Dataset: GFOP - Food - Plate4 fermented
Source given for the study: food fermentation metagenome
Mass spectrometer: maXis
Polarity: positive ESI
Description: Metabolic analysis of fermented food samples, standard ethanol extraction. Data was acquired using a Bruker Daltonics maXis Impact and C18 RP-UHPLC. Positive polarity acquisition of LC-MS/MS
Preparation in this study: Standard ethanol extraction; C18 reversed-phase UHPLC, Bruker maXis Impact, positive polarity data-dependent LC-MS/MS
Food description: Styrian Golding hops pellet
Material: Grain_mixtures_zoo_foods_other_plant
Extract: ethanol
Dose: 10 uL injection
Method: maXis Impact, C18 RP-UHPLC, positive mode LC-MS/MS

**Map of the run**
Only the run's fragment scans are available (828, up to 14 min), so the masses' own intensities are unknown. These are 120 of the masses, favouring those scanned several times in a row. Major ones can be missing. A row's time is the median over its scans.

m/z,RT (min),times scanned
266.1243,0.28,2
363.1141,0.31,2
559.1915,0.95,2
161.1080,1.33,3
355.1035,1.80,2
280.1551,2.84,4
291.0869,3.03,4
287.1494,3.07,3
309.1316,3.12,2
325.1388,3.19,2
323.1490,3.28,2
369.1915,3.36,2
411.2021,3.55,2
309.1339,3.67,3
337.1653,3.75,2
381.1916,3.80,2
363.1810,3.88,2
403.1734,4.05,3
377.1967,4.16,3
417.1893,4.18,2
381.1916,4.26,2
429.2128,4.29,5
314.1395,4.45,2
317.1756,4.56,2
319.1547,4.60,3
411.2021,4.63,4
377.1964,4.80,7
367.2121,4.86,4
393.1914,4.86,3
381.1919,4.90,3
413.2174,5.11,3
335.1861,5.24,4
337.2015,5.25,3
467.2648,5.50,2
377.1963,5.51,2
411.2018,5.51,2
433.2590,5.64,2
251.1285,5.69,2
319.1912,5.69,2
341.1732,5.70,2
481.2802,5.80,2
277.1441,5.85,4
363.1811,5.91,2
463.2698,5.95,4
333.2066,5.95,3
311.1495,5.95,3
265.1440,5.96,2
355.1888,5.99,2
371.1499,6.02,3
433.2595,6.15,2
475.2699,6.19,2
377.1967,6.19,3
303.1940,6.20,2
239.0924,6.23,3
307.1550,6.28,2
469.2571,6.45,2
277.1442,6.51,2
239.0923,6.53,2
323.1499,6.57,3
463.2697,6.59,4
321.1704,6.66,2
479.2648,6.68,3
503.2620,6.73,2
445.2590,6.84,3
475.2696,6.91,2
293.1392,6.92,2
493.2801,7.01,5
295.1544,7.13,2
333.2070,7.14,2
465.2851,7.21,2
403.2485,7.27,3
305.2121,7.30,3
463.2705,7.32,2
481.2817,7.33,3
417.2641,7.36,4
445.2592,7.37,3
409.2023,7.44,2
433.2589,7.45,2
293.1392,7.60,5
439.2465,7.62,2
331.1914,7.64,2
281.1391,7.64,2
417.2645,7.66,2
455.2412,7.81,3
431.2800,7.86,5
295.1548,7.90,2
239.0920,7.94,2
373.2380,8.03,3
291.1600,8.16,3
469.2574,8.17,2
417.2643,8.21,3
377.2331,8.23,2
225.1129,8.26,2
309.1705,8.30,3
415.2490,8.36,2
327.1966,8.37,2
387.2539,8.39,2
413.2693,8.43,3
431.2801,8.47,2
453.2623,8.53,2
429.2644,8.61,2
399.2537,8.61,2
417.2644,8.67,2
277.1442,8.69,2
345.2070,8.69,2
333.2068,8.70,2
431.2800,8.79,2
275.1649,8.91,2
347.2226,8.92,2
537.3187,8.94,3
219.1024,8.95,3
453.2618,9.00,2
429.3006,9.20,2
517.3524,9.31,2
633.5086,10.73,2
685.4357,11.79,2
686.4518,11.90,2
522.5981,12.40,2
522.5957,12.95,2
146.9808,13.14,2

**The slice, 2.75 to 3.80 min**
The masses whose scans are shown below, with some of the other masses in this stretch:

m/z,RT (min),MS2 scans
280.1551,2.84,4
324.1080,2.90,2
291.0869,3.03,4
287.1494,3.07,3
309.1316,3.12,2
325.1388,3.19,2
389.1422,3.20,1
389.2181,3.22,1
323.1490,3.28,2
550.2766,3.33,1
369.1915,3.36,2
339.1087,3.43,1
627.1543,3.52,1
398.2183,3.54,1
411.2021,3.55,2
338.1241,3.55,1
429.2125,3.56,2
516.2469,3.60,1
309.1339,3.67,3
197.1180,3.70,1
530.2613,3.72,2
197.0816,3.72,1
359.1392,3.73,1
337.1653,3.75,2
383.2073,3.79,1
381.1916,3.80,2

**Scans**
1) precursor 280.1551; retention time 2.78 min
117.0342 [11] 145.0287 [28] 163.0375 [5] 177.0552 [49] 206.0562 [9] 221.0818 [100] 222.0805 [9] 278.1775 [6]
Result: Likely Feruloylcholine, COc1cc(C=CC(=O)OCC[N+](C)(C)C)ccc1O (C15H22NO4, [M]+). Confidence 0.77.
Possible structures for C15H22NO4 [M]+ (probability):
77% Feruloylcholine, COc1cc(C=CC(=O)OCC[N+](C)(C)C)ccc1O
5% COc1ccc(C=CC(=O)OCC[N+](C)(C)C)cc1O
18% not listed
Peak formulas, by exact mass:
117.0342 C8H5O+ (loss of C7H17NO3)
145.0287 C9H5O2+
177.0552 C10H9O3+ feruloyl acylium
221.0818 C12H13O4+ from *CCOC(=O)C=Cc1ccc(O)c(OC)c1

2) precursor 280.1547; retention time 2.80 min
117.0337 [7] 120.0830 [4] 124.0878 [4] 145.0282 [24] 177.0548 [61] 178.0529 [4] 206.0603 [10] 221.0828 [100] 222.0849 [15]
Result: Likely Feruloylcholine, COc1cc(C=CC(=O)OCC[N+](C)(C)C)ccc1O (C15H22NO4, [M]+). Confidence 0.77.
Possible structures for C15H22NO4 [M]+ (probability):
77% Feruloylcholine, COc1cc(C=CC(=O)OCC[N+](C)(C)C)ccc1O
5% COc1ccc(C=CC(=O)OCC[N+](C)(C)C)cc1O
18% not listed
Peak formulas, by exact mass:
117.0337 C8H5O+ (loss of C7H17NO3)
145.0282 C9H5O2+
177.0548 C10H9O3+ feruloyl acylium
221.0828 C12H13O4+ from *CCOC(=O)C=Cc1ccc(O)c(OC)c1

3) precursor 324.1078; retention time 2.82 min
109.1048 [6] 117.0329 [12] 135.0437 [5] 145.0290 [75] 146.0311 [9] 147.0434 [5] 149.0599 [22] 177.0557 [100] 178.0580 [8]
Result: The ion is C15H18NO7+. Confidence 1.00.
Peak formulas, by exact mass:
145.0290 C9H5O2+ (loss of C6H13NO5)
149.0599 C9H9O2+ (loss of C6H9NO5)
177.0557 C10H9O3+ (loss of C5H9NO4)

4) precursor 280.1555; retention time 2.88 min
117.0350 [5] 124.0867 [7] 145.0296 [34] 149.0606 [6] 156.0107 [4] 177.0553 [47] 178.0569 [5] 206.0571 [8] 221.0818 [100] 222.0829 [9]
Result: Likely Feruloylcholine, COc1cc(C=CC(=O)OCC[N+](C)(C)C)ccc1O (C15H22NO4, [M]+). Confidence 0.77.
Possible structures for C15H22NO4 [M]+ (probability):
77% Feruloylcholine, COc1cc(C=CC(=O)OCC[N+](C)(C)C)ccc1O
5% COc1ccc(C=CC(=O)OCC[N+](C)(C)C)cc1O
18% not listed
Peak formulas, by exact mass:
117.0350 C8H5O+ (loss of C7H17NO3)
145.0296 C9H5O2+
149.0606 C9H9O2+ from *C=Cc1ccc(O)c(OC)c1
177.0553 C10H9O3+ feruloyl acylium
221.0818 C12H13O4+ from *CCOC(=O)C=Cc1ccc(O)c(OC)c1

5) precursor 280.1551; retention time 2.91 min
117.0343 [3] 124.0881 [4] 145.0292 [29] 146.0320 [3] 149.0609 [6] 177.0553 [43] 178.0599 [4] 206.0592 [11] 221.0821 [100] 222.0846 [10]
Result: Likely Feruloylcholine, COc1cc(C=CC(=O)OCC[N+](C)(C)C)ccc1O (C15H22NO4, [M]+). Confidence 0.77. Likely class: Cinnamic acids and derivatives.
Possible structures for C15H22NO4 [M]+ (probability):
77% Feruloylcholine, COc1cc(C=CC(=O)OCC[N+](C)(C)C)ccc1O
5% COc1ccc(C=CC(=O)OCC[N+](C)(C)C)cc1O
18% not listed
Peak formulas, by exact mass:
145.0292 C9H5O2+
149.0609 C9H9O2+ from *C=Cc1ccc(O)c(OC)c1
177.0553 C10H9O3+ feruloyl acylium
206.0592 C11H10O4+•
221.0821 C12H13O4+ from *CCOC(=O)C=Cc1ccc(O)c(OC)c1

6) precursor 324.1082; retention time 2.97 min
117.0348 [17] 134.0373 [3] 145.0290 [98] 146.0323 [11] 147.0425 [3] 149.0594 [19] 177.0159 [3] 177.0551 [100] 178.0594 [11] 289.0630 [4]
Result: The ion is C15H18NO7+. Confidence 1.00.
Peak formulas, by exact mass:
117.0348 C8H5O+
145.0290 C9H5O2+ (loss of C6H13NO5)
177.0551 C10H9O3+ (loss of C5H9NO4)

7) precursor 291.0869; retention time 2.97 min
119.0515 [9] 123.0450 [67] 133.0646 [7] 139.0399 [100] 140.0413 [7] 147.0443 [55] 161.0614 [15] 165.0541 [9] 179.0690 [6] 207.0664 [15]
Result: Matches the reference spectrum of epicatechin. Formula C15H14O6, ion [M+H]+, structure Oc1cc(O)c2c(c1)OC(c1ccc(O)c(O)c1)C(O)C2. The isomer 3`,4,4`,5,7-Pentahydroxyflavan (Oc1cc(O)c2c(c1)OC(c1ccc(O)c(O)c1)CC2O) fits about as well.
Peak formulas, by exact mass:
123.0450 C7H7O2+ (loss of C8H8O4)
133.0646 C9H9O+ (loss of C6H6O5)
139.0399 C7H7O3+ (loss of C8H8O3)
147.0443 C9H7O2+ (loss of C6H8O4)
161.0614 C10H9O2+ (loss of C5H6O4)
207.0664 C11H11O4+ (loss of C4H4O2)

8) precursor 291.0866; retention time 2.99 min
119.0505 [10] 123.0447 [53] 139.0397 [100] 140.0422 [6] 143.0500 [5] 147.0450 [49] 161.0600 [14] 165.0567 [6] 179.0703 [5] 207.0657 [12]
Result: Level 2: epicatechin | C15H14O6 | [M+H]+ | Oc1cc(O)c2c(c1)OC(c1ccc(O)c(O)c1)C(O)C2 The spectrum does not separate it from 3`,4,4`,5,7-Pentahydroxyflavan (Oc1cc(O)c2c(c1)OC(c1ccc(O)c(O)c1)CC2O).
Peak formulas, by exact mass:
119.0505 C8H7O+ (loss of C7H8O5)
123.0447 C7H7O2+ (loss of C8H8O4)
139.0397 C7H7O3+ (loss of C8H8O3)
143.0500 C10H7O+ (loss of C5H8O5)
147.0450 C9H7O2+ (loss of C6H8O4)
161.0600 C10H9O2+ (loss of C5H6O4)
179.0703 C10H11O3+ (loss of C5H4O3)
207.0657 C11H11O4+ (loss of C4H4O2)

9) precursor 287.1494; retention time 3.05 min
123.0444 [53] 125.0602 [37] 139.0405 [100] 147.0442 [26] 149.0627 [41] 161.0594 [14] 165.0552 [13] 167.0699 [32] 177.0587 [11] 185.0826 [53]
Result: Likely formula C14H22O6 ([M+H]+, ion C14H23O6+). A better scan would help confirm this. Confidence 0.74.
Peak formulas, by exact mass:
123.0444 C7H7O2+ (loss of C7H16O4)
125.0602 C7H9O2+ (loss of C7H14O4)
139.0405 C7H7O3+ (loss of C7H16O3)
147.0442 C9H7O2+
185.0826 C9H13O4+ (loss of C5H10O2)

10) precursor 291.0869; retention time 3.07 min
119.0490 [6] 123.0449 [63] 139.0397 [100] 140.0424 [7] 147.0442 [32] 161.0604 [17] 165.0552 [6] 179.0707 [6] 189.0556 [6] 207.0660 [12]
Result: epicatechin, C15H14O6, [M+H]+, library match (level 2). SMILES Oc1cc(O)c2c(c1)OC(c1ccc(O)c(O)c1)C(O)C2 The spectrum does not separate it from 3`,4,4`,5,7-Pentahydroxyflavan (Oc1cc(O)c2c(c1)OC(c1ccc(O)c(O)c1)CC2O).
Peak formulas, by exact mass:
119.0490 C8H7O+ (loss of C7H8O5)
123.0449 C7H7O2+ (loss of C8H8O4)
139.0397 C7H7O3+ (loss of C8H8O3)
147.0442 C9H7O2+ (loss of C6H8O4)
161.0604 C10H9O2+ (loss of C5H6O4)
165.0552 C9H9O3+ (loss of C6H6O3)
179.0707 C10H11O3+ (loss of C5H4O3)
189.0556 C11H9O3+ (loss of C4H6O3)
207.0660 C11H11O4+ (loss of C4H4O2)

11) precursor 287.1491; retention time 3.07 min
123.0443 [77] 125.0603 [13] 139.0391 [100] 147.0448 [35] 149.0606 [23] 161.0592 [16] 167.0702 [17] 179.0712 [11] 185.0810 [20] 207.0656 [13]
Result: Likely formula C14H22O6 ([M+H]+, ion C14H23O6+). A better scan would help confirm this. Confidence 0.74.
Peak formulas, by exact mass:
123.0443 C7H7O2+ (loss of C7H16O4)
125.0603 C7H9O2+ (loss of C7H14O4)
139.0391 C7H7O3+ (loss of C7H16O3)
147.0448 C9H7O2+
149.0606 C9H9O2+
167.0702 C9H11O3+ (loss of C5H12O3)
185.0810 C9H13O4+ (loss of C5H10O2)
207.0656 C11H11O4+

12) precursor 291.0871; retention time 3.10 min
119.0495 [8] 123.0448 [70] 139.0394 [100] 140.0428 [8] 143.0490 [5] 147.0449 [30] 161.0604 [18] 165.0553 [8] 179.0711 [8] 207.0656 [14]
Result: Level 2: epicatechin | C15H14O6 | [M+H]+ | Oc1cc(O)c2c(c1)OC(c1ccc(O)c(O)c1)C(O)C2 The spectrum does not separate it from 3`,4,4`,5,7-Pentahydroxyflavan (Oc1cc(O)c2c(c1)OC(c1ccc(O)c(O)c1)CC2O).
Peak formulas, by exact mass:
119.0495 C8H7O+ (loss of C7H8O5)
123.0448 C7H7O2+ (loss of C8H8O4)
139.0394 C7H7O3+ (loss of C8H8O3)
143.0490 C10H7O+ (loss of C5H8O5)
147.0449 C9H7O2+ (loss of C6H8O4)
161.0604 C10H9O2+ (loss of C5H6O4)
165.0553 C9H9O3+ (loss of C6H6O3)
179.0711 C10H11O3+ (loss of C5H4O3)
207.0656 C11H11O4+ (loss of C4H4O2)

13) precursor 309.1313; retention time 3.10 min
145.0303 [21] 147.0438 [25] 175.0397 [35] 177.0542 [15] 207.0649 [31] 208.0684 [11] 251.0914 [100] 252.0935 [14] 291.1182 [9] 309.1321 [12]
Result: Comes out with scan 9, and together they fit one molecule, C14H22O6, as [M+H]+ there and [M+Na]+ here. That would make the ion C14H22NaO6+.
Peak formulas, by exact mass:
147.0438 C9H7O2+
207.0649 C9H12NaO4+ (loss of C5H10O2)
309.1321 C14H22NaO6+ precursor

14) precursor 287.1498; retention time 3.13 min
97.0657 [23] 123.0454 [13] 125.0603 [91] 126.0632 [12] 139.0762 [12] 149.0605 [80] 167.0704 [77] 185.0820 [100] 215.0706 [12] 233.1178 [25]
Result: Likely formula C14H22O6 ([M+H]+, ion C14H23O6+). Confidence 0.80.
Peak formulas, by exact mass:
97.0657 C6H9O+ (loss of C8H14O5)
123.0454 C7H7O2+ (loss of C7H16O4)
125.0603 C7H9O2+ (loss of C7H14O4)
139.0762 C8H11O2+ (loss of C6H12O4)
149.0605 C9H9O2+
167.0704 C9H11O3+ (loss of C5H12O3)
185.0820 C9H13O4+ (loss of C5H10O2)
233.1178 C14H17O3+ (loss of 3 H2O)

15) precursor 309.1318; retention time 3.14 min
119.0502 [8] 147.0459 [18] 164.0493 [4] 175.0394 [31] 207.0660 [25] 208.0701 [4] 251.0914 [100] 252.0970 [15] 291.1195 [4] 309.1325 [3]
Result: Appears at about the same time as scan 9, and together they fit one molecule, C14H22O6, as [M+H]+ there and [M+Na]+ here. The ion is then C14H22NaO6+.
Peak formulas, by exact mass:
119.0502 C8H7O+
207.0660 C11H11O4+
309.1325 C14H22NaO6+ precursor

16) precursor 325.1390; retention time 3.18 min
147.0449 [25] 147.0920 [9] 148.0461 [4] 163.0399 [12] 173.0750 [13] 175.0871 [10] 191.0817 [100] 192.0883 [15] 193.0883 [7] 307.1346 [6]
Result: Likely Quinoxalinedione + 2Methyl +, Cc1cc2[nH]c(=O)c(=O)n(CC(O)C(O)C(O)CO)c2cc1C (C15H20N2O6, [M+H]+). Confidence 0.76.
Possible structures for C15H20N2O6 [M+H]+ (probability):
76% Quinoxalinedione + 2Methyl +, Cc1cc2[nH]c(=O)c(=O)n(CC(O)C(O)C(O)CO)c2cc1C
5% Cc1cc2[nH]c(=O)c(=O)[nH]c2c(CC(O)C(O)C(O)CO)c1C
19% not listed
Peak formulas, by exact mass:
147.0449 C9H7O2+ (loss of C6H14N2O4)
147.0920 C9H11N2+ (loss of C6H10O6)
163.0399 C9H7O3+ (loss of C6H14N2O3)
175.0871 C10H11N2O+ (loss of C5H10O5)
191.0817 C10H11N2O2+ from *n1c(=O)c(=O)[nH]c2cc(C)c(C)cc21
192.0883 C7H14NO5+ (loss of C8H7NO)

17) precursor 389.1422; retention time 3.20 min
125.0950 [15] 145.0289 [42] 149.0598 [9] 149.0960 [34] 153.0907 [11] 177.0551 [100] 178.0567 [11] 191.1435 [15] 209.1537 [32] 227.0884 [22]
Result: Mass differences fit C6H10O5 to 227.0884.

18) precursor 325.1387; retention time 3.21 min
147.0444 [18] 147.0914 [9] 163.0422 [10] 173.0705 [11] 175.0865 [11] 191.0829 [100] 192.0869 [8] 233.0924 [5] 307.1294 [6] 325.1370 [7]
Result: Likely Quinoxalinedione + 2Methyl +, Cc1cc2[nH]c(=O)c(=O)n(CC(O)C(O)C(O)CO)c2cc1C (C15H20N2O6, [M+H]+). Confidence 0.76. Likely class: Diazanaphthalenes.
Possible structures for C15H20N2O6 [M+H]+ (probability):
76% Quinoxalinedione + 2Methyl +, Cc1cc2[nH]c(=O)c(=O)n(CC(O)C(O)C(O)CO)c2cc1C
5% Cc1cc2[nH]c(=O)c(=O)[nH]c2c(CC(O)C(O)C(O)CO)c1C
19% not listed
Peak formulas, by exact mass:
147.0444 C9H7O2+ (loss of C6H14N2O4)
147.0914 C9H11N2+ (loss of C6H10O6)
175.0865 C10H11N2O+ (loss of C5H10O5)
191.0829 C10H11N2O2+ from *n1c(=O)c(=O)[nH]c2cc(C)c(C)cc21
233.0924 C12H13N2O3+ from *C(O)Cn1c(=O)c(=O)[nH]c2cc(C)c(C)cc21
307.1294 C15H19N2O5+ (loss of H2O)

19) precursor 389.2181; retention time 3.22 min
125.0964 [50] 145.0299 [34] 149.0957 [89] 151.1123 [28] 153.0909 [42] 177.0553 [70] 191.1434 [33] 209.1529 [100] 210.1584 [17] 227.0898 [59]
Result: Unknown.

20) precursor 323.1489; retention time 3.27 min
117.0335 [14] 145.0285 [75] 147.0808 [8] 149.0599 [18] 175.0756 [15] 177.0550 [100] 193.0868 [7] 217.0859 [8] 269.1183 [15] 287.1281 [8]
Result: Likely formula C17H22O6 ([M+H]+, ion C17H23O6+). Confidence 0.88.
Peak formulas, by exact mass:
117.0335 C8H5O+
145.0285 C9H5O2+ (loss of C8H18O4)
147.0808 C10H11O+ (loss of C7H12O5)
149.0599 C9H9O2+ (loss of C8H14O4)
175.0756 C11H11O2+ (loss of C6H12O4)
177.0550 C10H9O3+ (loss of C7H14O3)
193.0868 C11H13O3+ (loss of C6H10O3)
217.0859 C13H13O3+ (loss of C4H10O3)
269.1183 C17H17O3+ (loss of 3 H2O)
287.1281 C17H19O4+ (loss of 2 H2O)

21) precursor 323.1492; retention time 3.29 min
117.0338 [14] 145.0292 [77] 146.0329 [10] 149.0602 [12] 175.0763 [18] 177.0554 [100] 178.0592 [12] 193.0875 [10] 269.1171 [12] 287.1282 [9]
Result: Likely formula C17H22O6 ([M+H]+, ion C17H23O6+). Confidence 0.88.
Peak formulas, by exact mass:
117.0338 C8H5O+
145.0292 C9H5O2+ (loss of C8H18O4)
149.0602 C9H9O2+ (loss of C8H14O4)
175.0763 C11H11O2+ (loss of C6H12O4)
177.0554 C10H9O3+ (loss of C7H14O3)
193.0875 C11H13O3+ (loss of C6H10O3)
269.1171 C17H17O3+ (loss of 3 H2O)
287.1282 C17H19O4+ (loss of 2 H2O)

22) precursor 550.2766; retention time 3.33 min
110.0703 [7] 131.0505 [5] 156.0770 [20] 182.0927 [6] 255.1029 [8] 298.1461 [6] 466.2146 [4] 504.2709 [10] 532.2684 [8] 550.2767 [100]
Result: Mass differences fit H2O to 532.2684, CH2O2 to 504.2709. Low-mass fragments fit 156.0770 C6H10N3O2+.

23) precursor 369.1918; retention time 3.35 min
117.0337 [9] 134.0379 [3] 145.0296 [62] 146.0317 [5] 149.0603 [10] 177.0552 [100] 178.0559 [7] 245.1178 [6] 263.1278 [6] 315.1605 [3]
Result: Likely formula C19H28O7 ([M+H]+, ion C19H29O7+). Confidence 0.93.
Peak formulas, by exact mass:
117.0337 C8H5O+
145.0296 C9H5O2+
149.0603 C9H9O2+
177.0552 C10H9O3+ (loss of C9H20O4)
263.1278 C15H19O4+ (loss of C4H10O3)

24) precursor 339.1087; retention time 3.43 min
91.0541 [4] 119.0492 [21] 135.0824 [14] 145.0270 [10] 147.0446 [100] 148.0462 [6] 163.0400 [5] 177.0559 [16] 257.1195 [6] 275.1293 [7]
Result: The ion is C16H19O8+. Confidence 1.00.
Peak formulas, by exact mass:
91.0541 C7H7+
119.0492 C8H7O+
147.0446 C9H7O2+ (loss of C7H12O6)
163.0400 C9H7O3+ (loss of C7H12O5)
177.0559 C10H9O3+ (loss of C6H10O5)

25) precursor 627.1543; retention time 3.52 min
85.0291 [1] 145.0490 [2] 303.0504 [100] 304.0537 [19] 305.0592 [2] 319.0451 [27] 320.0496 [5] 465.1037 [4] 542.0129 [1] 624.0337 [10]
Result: The ion is C27H31O17+. Confidence 0.99.
Possible structures (probability):
18% Delphinidin 3,5-diglucoside, OCC1OC(Oc2cc3c(OC4OC(CO)C(O)C(O)C4O)cc(O)cc3[o+]c2-c2cc(O)c(O)c(O)c2)C(O)C(O)C1O as [M]+
8% q-Gal-glu, O=c1c(OC2OC(CO)C(O)C(O)C2O)c(-c2ccc(O)c(O)c2)oc2cc(OC3OC(CO)C(O)C(O)C3O)cc(O)c12 as [M+H]+
74% not listed
Peak formulas, by exact mass:
303.0504 C15H11O7+
319.0451 C15H11O8+

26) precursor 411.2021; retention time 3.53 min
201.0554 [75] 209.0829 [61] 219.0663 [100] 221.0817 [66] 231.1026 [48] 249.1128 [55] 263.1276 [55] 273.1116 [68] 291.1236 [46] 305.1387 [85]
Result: Likely formula C21H30O8 ([M+H]+, ion C21H31O8+). Confidence 0.77.
Peak formulas, by exact mass:
201.0554 C12H9O3+
209.0829 C11H13O4+
219.0663 C12H11O4+ (loss of C9H20O4)
221.0817 C12H13O4+ (loss of C9H18O4)
231.1026 C14H15O3+ (loss of C7H16O5)
249.1128 C14H17O4+ (loss of C7H14O4)
291.1236 C16H19O5+ (loss of C5H12O3)
305.1387 C17H21O5+ (loss of C4H10O3)

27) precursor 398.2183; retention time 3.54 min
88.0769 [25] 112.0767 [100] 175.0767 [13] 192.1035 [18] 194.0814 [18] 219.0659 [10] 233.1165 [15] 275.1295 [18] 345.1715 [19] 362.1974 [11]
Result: Best ion formula, uncertain: C20H32NO7+. This ion alone may not settle the call. Confidence 0.60.
Peak formulas, by exact mass:
88.0769 C4H10NO+
112.0767 C6H10NO+
175.0767 C11H11O2+
192.1035 C11H14NO2+
194.0814 C10H12NO3+
345.1715 C20H25O5+ (loss of 2 H2O + NH3)
362.1974 C20H28NO5+ (loss of 2 H2O)

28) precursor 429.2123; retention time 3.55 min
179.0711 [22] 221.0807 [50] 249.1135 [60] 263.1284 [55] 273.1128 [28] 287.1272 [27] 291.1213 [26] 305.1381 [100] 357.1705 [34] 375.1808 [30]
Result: Likely formula C21H32O9 ([M+H]+, ion C21H33O9+).

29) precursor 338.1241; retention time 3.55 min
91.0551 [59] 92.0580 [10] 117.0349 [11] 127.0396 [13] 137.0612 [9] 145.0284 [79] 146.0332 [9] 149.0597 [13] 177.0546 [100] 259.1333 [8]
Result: Best ion formula, uncertain: C16H20NO7+. Confidence 0.78.
Peak formulas, by exact mass:
91.0551 C7H7+
117.0349 C8H5O+
127.0396 C6H7O3+
137.0612 C8H9O2+
145.0284 C9H5O2+ (loss of C7H15NO5)
149.0597 C9H9O2+ (loss of C7H11NO5)
177.0546 C10H9O3+ (loss of C6H11NO4)

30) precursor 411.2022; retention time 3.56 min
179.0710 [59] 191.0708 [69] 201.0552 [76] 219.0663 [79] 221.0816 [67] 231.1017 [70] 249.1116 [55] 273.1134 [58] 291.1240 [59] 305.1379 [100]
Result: Likely formula C21H30O8 ([M+H]+, ion C21H31O8+). Confidence 0.77.
Peak formulas, by exact mass:
179.0710 C10H11O3+
191.0708 C11H11O3+
201.0552 C12H9O3+
219.0663 C12H11O4+ (loss of C9H20O4)
221.0816 C12H13O4+ (loss of C9H18O4)
231.1017 C14H15O3+ (loss of C7H16O5)
291.1240 C16H19O5+ (loss of C5H12O3)

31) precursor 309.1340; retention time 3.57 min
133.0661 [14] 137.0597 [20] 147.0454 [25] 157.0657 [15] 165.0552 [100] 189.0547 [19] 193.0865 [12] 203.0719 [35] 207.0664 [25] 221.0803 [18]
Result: Likely formula C16H20O6 ([M+H]+, ion C16H21O6+). Confidence 0.92.
Peak formulas, by exact mass:
133.0661 C9H9O+ (loss of C7H12O5)
137.0597 C8H9O2+ (loss of C8H12O4)
147.0454 C9H7O2+ (loss of C7H14O4)
157.0657 C11H9O+ (loss of C5H12O5)
165.0552 C9H9O3+ (loss of C7H12O3)
189.0547 C11H9O3+ (loss of C5H12O3)
193.0865 C11H13O3+ (loss of C5H8O3)
203.0719 C12H11O3+ (loss of C4H10O3)
207.0664 C11H11O4+ (loss of C5H10O2)

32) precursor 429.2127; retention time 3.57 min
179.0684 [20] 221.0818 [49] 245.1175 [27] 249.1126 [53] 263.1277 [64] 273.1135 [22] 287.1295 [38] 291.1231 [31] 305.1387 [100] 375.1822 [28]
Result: Likely formula C21H32O9 ([M+H]+, ion C21H33O9+).

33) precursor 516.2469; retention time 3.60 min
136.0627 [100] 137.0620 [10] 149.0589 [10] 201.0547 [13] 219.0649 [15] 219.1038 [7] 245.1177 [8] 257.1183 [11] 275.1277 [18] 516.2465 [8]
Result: Best ion formula, uncertain: C25H34N5O7+. This ion alone may not settle the call. Confidence 0.57.
Peak formulas, by exact mass:
136.0627 C5H6N5+
201.0547 C12H9O3+
219.0649 C10H9N3O3+•
219.1038 C13H15O3+
245.1177 C15H17O3+
257.1183 C16H17O3+
275.1277 C14H17N3O3+•
516.2465 C25H34N5O7+ precursor

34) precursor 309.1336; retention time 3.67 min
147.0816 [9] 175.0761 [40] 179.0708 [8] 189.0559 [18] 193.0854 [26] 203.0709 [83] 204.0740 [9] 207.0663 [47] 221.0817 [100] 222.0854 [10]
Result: Likely formula C16H20O6 ([M+H]+, ion C16H21O6+). Confidence 0.86.
Peak formulas, by exact mass:
147.0816 C10H11O+ (loss of C6H10O5)
175.0761 C11H11O2+ (loss of C5H10O4)
179.0708 C10H11O3+ (loss of C6H10O3)
189.0559 C11H9O3+ (loss of C5H12O3)
203.0709 C12H11O3+ (loss of C4H10O3)
207.0663 C11H11O4+ (loss of C5H10O2)
221.0817 C12H13O4+ (loss of C4H8O2)

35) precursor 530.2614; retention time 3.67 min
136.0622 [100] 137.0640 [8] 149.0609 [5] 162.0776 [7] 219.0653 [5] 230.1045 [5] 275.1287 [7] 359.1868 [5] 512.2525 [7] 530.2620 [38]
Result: Best ion formula, uncertain: C26H36N5O7+. Confidence 0.51.
Peak formulas, by exact mass:
136.0622 C5H6N5+
149.0609 C9H9O2+
275.1287 C16H19O4+
359.1868 C21H27O5+ (loss of C5H9N5O2)
512.2525 C26H34N5O6+ (loss of H2O)
530.2620 C26H36N5O7+ precursor

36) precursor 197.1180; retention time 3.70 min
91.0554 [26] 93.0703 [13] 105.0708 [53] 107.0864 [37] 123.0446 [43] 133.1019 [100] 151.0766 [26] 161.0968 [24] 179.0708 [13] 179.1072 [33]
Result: Tentative: Loliolide (C11H16O3, [M+H]+), CC1(C)CC(O)CC2(C)OC(=O)C=C12, or a close isomer.
Peak formulas, by exact mass:
91.0554 C7H7+ (loss of C4H10O3)
93.0703 C7H9+ (loss of C4H8O3)
105.0708 C8H9+ (loss of C3H8O3)
107.0864 C8H11+ (loss of C3H6O3)
123.0446 C7H7O2+ (loss of C4H10O)
133.1019 C10H13+ (loss of CH2O2 + H2O)
161.0968 C11H13O+ (loss of 2 H2O)
179.1072 C11H15O2+ (loss of H2O)

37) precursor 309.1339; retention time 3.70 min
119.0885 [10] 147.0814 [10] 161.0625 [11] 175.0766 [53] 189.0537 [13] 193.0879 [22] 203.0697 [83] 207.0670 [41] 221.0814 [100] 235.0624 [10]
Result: Likely formula C16H20O6 ([M+H]+, ion C16H21O6+). Confidence 0.86.
Peak formulas, by exact mass:
147.0814 C10H11O+ (loss of C6H10O5)
175.0766 C11H11O2+ (loss of C5H10O4)
193.0879 C11H13O3+ (loss of C5H8O3)
207.0670 C11H11O4+ (loss of C5H10O2)
221.0814 C12H13O4+ (loss of C4H8O2)
235.0624 C12H11O5+ (loss of C4H10O)

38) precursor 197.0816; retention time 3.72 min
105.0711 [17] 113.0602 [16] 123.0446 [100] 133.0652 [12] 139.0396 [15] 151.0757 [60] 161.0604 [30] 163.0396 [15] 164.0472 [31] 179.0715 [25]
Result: The ion is C10H13O4+. Confidence 1.00.
Peak formulas, by exact mass:
105.0711 C8H9+ (loss of C2H4O4)
113.0602 C6H9O2+ (loss of C4H4O2)
123.0446 C7H7O2+ (loss of C3H6O2)
133.0652 C9H9O+ (loss of CH2O2 + H2O)
139.0396 C7H7O3+ (loss of C3H6O)
151.0757 C9H11O2+ (loss of CH2O2)
161.0604 C10H9O2+ (loss of 2 H2O)
163.0396 C9H7O3+
164.0472 C9H8O3+•
179.0715 C10H11O3+ (loss of H2O)

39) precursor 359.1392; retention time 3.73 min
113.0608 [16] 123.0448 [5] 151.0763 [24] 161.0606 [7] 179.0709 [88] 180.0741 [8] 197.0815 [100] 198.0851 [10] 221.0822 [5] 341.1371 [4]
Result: Low-mass fragments fit 123.0448 C7H7O2+, 113.0608 C6H9O2+.

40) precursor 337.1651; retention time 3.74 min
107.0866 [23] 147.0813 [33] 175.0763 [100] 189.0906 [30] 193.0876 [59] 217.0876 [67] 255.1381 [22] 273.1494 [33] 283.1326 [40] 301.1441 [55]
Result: Likely formula C18H24O6 ([M+H]+, ion C18H25O6+). Confidence 0.82.
Peak formulas, by exact mass:
107.0866 C8H11+
147.0813 C10H11O+ (loss of C8H14O5)
175.0763 C11H11O2+ (loss of C7H14O4)
193.0876 C11H13O3+ (loss of C7H12O3)
217.0876 C13H13O3+ (loss of C5H12O3)
255.1381 C17H19O2+
273.1494 C17H21O3+ (loss of CH2O2 + H2O)
301.1441 C18H21O4+ (loss of 2 H2O)

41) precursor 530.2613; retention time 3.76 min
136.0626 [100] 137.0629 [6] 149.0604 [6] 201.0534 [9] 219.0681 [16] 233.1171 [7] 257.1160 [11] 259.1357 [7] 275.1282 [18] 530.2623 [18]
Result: Best ion formula, uncertain: C26H36N5O7+. Confidence 0.51.
Peak formulas, by exact mass:
136.0626 C5H6N5+
149.0604 C9H9O2+
219.0681 C13H7N4+
257.1160 C14H15N3O2+•
275.1282 C16H19O4+
530.2623 C26H36N5O7+ precursor

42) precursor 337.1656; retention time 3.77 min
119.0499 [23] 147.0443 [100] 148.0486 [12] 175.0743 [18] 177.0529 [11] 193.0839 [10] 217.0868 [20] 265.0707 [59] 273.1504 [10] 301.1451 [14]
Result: Likely formula C18H24O6 ([M+H]+, ion C18H25O6+). Confidence 0.79.
Peak formulas, by exact mass:
119.0499 C8H7O+
147.0443 C9H7O2+ (loss of C9H18O4)
217.0868 C13H13O3+ (loss of C5H12O3)
265.0707 C13H13O6+ (loss of C5H12)
273.1504 C17H21O3+ (loss of CH2O2 + H2O)
301.1451 C18H21O4+ (loss of 2 H2O)

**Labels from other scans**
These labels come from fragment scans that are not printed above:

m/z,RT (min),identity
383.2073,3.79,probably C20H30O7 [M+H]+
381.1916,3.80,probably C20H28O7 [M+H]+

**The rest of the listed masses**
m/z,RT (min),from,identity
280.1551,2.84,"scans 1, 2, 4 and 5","likely Feruloylcholine, C15H22NO4 [M]+"
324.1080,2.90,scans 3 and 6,C15H18NO7+
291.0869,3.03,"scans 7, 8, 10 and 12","putatively epicatechin or an isomer, C15H14O6 [M+H]+"
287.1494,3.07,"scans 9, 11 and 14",probably C14H22O6 [M+H]+
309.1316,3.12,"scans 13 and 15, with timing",probably [M+Na]+ of the molecule that gives 287.1494 (C14H22O6)
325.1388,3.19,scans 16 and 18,"likely Quinoxalinedione + 2Methyl +, C15H20N2O6 [M+H]+"
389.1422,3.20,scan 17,unlabelled
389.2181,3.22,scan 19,unlabelled
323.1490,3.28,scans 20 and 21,probably C17H22O6 [M+H]+
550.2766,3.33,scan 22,unlabelled
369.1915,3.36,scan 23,probably C19H28O7 [M+H]+
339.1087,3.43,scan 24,C16H19O8+
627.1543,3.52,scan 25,C27H31O17+
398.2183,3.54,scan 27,tentatively C20H32NO7+
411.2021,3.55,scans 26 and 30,probably C21H30O8 [M+H]+
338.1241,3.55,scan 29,tentatively C16H20NO7+
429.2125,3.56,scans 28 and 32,probably C21H32O9 [M+H]+
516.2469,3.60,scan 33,tentatively C25H34N5O7+
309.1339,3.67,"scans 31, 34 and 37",probably C16H20O6 [M+H]+
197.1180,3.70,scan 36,"tentatively Loliolide or an isomer, C11H16O3 [M+H]+"
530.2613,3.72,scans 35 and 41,tentatively C26H36N5O7+
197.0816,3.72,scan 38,C10H13O4+
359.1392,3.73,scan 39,unlabelled
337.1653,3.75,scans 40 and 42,probably C18H24O6 [M+H]+

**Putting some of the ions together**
- At 3.07 min, 2 masses probably come from one molecule, C14H22O6: 287.1494 [M+H]+ and 309.1316 [M+Na]+.